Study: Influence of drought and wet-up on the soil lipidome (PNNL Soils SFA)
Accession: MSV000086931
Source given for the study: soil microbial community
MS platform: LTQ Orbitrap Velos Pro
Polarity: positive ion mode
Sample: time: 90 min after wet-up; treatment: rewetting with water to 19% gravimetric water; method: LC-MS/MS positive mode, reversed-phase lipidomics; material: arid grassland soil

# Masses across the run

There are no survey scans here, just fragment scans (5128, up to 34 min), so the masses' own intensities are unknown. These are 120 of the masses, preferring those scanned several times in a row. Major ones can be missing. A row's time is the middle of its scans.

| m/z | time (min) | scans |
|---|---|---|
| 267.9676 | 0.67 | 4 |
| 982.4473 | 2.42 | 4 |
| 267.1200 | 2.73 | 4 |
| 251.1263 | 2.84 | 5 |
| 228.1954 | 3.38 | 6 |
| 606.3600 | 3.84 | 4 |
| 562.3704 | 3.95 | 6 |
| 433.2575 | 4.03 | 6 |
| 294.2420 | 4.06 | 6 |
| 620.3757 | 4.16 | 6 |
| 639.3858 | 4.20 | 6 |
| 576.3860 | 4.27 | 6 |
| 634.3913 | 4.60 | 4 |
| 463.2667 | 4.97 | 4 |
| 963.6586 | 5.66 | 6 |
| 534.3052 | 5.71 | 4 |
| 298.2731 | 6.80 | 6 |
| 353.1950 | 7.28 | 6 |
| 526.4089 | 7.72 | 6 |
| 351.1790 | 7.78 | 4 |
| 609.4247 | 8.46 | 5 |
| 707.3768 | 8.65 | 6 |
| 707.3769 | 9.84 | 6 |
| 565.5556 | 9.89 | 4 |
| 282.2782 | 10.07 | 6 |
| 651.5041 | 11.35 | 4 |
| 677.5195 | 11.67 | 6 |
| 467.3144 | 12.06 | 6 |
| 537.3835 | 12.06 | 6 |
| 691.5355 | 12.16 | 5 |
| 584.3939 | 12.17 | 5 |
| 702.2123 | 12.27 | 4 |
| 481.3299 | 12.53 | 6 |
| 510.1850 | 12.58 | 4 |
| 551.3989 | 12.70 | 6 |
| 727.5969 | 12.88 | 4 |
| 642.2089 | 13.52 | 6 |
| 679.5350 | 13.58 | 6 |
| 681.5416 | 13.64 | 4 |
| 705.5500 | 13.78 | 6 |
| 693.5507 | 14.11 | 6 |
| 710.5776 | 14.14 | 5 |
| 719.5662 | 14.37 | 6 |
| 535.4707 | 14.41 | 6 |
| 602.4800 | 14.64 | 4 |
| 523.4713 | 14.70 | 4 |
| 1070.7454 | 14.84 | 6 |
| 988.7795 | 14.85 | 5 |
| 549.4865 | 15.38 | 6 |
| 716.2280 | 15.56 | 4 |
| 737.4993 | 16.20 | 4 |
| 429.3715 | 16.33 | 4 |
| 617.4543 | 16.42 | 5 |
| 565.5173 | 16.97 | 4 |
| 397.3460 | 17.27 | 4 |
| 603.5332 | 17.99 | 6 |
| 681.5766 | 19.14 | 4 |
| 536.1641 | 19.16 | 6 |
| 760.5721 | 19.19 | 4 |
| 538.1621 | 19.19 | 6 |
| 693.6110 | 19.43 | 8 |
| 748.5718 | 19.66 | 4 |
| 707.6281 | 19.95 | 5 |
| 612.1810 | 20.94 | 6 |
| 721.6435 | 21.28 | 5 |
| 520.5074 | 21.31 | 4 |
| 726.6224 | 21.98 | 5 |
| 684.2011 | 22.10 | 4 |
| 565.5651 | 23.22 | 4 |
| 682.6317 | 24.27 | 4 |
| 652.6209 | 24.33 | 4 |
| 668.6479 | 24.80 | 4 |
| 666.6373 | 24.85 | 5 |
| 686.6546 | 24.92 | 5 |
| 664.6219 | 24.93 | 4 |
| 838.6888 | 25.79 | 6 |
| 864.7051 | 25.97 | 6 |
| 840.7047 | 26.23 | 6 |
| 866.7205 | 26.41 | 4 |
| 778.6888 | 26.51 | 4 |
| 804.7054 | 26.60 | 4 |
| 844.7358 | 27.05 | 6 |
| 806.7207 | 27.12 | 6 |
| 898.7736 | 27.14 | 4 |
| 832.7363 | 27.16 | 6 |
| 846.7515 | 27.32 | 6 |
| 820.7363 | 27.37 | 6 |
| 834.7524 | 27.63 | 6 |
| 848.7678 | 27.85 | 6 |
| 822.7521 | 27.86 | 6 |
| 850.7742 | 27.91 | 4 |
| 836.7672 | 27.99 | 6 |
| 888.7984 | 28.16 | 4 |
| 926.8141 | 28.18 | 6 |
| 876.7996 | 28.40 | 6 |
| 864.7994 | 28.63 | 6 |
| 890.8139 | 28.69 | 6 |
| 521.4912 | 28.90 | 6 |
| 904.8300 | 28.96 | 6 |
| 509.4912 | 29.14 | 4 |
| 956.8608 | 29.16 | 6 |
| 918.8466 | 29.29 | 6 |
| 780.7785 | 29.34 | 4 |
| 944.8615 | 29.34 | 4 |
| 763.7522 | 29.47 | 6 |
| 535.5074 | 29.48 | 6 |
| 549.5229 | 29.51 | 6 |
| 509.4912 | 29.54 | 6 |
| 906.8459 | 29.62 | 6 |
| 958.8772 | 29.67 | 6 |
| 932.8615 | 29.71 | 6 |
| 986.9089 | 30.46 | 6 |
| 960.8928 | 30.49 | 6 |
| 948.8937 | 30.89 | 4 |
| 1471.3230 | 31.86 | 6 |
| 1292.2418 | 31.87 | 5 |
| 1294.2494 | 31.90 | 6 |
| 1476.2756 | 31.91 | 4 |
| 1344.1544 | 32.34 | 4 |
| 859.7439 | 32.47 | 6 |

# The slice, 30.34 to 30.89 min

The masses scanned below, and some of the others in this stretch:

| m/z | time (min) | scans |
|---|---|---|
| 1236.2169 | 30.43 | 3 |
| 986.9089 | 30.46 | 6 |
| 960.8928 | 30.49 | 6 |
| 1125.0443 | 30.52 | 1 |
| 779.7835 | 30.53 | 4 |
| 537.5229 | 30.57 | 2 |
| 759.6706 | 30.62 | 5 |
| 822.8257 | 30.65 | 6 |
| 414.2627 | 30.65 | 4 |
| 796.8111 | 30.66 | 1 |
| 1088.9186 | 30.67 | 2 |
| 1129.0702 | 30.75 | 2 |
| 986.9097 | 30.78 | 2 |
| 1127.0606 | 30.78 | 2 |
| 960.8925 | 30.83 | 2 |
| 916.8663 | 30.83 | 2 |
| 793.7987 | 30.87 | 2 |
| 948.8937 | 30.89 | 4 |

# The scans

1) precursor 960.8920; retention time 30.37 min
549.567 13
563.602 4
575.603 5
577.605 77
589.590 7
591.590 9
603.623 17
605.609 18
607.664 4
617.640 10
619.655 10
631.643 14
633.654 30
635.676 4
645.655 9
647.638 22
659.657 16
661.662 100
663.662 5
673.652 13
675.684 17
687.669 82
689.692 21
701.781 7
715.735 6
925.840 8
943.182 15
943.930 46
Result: Ion formula probably C61H118NO6+.

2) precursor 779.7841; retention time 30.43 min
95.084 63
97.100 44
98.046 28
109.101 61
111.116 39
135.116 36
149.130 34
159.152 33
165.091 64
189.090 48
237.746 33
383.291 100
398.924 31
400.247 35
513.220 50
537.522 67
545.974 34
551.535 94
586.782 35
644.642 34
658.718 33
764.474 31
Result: Ion formula probably C51H103O4+. This scan alone may not settle the call.

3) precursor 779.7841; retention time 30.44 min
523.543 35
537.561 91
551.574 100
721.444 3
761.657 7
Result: Ion formula probably C51H103O4+. This scan alone may not settle the call.
Peak assignments: 523.543 = C35H71O2+; 537.561 = C36H73O2+; 551.574 = C37H75O2+

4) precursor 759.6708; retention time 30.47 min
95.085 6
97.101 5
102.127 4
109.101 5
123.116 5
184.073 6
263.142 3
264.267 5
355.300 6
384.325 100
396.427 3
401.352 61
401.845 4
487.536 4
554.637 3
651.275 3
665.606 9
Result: Small ions: 123.116 C9H15+, 109.101 C8H13+, 97.101 C7H13+, 95.085 C7H11+. Tentative formulas, best first: C44H92N2O5P+ 0.21.

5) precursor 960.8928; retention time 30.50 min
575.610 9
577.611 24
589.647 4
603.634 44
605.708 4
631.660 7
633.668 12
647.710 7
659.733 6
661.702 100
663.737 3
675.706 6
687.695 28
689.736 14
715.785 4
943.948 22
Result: Ion formula probably C61H118NO6+.

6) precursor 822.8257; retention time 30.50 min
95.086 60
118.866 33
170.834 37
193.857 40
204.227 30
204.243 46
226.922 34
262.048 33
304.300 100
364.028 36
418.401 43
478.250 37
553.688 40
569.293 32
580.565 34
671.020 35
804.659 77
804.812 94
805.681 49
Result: A weak lead: Cer 53:0;O3, C53H107NO4, [M+H]+.

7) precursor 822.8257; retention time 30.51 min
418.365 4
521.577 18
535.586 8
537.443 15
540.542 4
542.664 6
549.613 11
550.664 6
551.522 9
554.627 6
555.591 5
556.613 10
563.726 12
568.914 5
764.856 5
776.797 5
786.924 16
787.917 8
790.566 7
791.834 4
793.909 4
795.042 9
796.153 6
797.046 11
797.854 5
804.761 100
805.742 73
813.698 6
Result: Ion formula probably C53H108NO4+. This scan alone may not settle the call.

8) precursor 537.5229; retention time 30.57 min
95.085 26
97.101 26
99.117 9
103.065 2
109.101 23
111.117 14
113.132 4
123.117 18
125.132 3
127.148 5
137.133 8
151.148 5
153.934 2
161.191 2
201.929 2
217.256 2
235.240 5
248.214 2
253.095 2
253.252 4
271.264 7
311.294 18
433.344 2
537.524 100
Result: Tentative formulas, best first: C35H69O3+ 0.81. Top candidate: [M+H]+ of C35H68O3. Under C35H69O3+: assigned product ions: 311.294 C20H39O2+, 253.252 C17H33O+, 235.240 C17H31+, 151.148 C11H19+, 137.133 C10H17+, 127.148 C9H19+, 125.132 C9H17+, 123.117 C9H15+, 113.132 C8H17+, 111.117 C8H15+, 109.101 C8H13+, 99.117 C7H15+, 97.101 C7H13+, 95.085 C7H11+.

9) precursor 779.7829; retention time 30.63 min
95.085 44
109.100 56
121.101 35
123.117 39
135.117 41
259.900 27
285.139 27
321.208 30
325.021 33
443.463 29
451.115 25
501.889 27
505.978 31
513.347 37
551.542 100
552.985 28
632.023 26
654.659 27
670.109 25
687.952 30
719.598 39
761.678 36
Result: Ion formula probably C51H103O4+. This scan alone may not settle the call.

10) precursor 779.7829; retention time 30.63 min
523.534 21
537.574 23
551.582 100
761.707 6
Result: Ion formula probably C51H103O4+. This scan alone may not settle the call. Some main peaks are unassigned, so the spectrum may be mixed.

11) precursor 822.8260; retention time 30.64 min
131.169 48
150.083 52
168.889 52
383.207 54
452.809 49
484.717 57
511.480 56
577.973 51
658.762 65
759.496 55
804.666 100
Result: Ion formula probably C53H108NO4+. This scan alone may not settle the call.

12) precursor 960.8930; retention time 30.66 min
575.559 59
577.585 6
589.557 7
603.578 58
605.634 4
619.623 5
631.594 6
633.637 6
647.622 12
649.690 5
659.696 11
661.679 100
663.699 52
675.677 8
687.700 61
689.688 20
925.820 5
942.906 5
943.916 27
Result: Ion formula probably C61H118NO6+.

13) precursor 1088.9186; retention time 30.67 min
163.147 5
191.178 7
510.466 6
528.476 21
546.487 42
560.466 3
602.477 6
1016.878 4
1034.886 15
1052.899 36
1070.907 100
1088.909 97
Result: Losses from the precursor: H2O to 1070.907, 2 H2O to 1052.899, 3 H2O to 1034.886.

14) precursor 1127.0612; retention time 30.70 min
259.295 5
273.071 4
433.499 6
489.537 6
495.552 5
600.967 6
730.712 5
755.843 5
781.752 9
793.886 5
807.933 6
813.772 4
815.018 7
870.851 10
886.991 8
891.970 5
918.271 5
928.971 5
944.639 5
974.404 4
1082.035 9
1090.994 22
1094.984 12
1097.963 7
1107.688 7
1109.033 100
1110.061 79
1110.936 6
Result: Ion formula probably C73H140NO6+. This scan alone may not settle the call.
Peak assignments: 489.537 = C35H69+; 1109.033 = C73H136O6+•; 1110.061 = C73H139NO5+•

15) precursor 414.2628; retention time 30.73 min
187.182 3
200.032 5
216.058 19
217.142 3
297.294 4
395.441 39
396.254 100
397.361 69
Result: Ion formula probably C25H36NO4+.

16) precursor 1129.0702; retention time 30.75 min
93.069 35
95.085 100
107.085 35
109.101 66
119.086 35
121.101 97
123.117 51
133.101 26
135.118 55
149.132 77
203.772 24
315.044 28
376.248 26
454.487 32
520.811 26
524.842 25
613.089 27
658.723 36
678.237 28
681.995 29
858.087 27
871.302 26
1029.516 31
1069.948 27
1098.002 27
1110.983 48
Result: Ion formula probably C73H140NO6+. What was isolated is the M+2 isotope of that ion.

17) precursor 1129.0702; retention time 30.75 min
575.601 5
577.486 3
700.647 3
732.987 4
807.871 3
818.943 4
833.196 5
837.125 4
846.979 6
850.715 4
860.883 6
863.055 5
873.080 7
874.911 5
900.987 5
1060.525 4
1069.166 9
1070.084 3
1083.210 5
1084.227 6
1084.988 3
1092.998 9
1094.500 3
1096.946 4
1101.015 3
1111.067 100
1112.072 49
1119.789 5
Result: Ion formula probably C73H140NO6+. What was isolated is the M+2 isotope of that ion.

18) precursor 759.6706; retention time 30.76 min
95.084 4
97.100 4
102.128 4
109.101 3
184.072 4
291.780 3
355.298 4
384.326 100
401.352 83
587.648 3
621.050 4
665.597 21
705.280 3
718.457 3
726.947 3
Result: Tentative formulas, best first: C44H92N2O5P+ 0.19; C51H87N2O2+ 0.12.

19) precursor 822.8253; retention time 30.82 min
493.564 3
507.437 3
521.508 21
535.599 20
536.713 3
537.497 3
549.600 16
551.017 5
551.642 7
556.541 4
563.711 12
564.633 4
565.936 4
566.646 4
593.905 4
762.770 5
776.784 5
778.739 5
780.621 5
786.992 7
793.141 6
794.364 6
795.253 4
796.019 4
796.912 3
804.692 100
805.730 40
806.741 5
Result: Ion formula probably C53H108NO4+. This scan alone may not settle the call.

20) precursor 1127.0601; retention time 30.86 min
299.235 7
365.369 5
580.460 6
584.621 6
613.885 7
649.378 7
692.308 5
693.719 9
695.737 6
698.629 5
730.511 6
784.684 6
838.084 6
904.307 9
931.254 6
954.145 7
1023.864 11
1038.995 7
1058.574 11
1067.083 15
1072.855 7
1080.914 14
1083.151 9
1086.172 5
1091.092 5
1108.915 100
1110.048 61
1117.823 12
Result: Ion formula probably C73H140NO6+. This scan alone may not settle the call.

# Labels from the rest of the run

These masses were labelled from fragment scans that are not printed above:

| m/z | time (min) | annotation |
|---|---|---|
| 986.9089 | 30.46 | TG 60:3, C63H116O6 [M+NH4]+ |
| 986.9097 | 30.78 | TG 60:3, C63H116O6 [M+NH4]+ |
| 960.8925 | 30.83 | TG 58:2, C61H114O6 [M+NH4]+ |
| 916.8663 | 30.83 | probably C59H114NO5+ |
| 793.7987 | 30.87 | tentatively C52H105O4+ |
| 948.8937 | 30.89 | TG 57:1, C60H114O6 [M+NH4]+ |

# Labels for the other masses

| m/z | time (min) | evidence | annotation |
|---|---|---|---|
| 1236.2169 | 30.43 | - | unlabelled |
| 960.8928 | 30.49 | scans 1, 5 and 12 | tentatively C61H118NO6+ |
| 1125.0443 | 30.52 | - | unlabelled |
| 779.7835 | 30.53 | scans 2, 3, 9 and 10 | tentatively C51H103O4+ |
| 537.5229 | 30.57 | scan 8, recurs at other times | unlabelled (perhaps background, or a peak's tail) |
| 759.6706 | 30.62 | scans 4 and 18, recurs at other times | unlabelled (perhaps background, or a peak's tail) |
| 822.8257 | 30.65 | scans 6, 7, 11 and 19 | tentatively Cer 53:0;O3, C53H107NO4 [M+H]+ |
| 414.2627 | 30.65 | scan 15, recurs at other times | tentatively C25H36NO4+ (perhaps background, or a peak's tail) |
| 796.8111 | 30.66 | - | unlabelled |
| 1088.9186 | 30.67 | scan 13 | unlabelled |
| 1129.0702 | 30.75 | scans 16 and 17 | perhaps an isotope peak of C73H140NO6+ |
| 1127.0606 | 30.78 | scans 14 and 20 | tentatively C73H140NO6+ |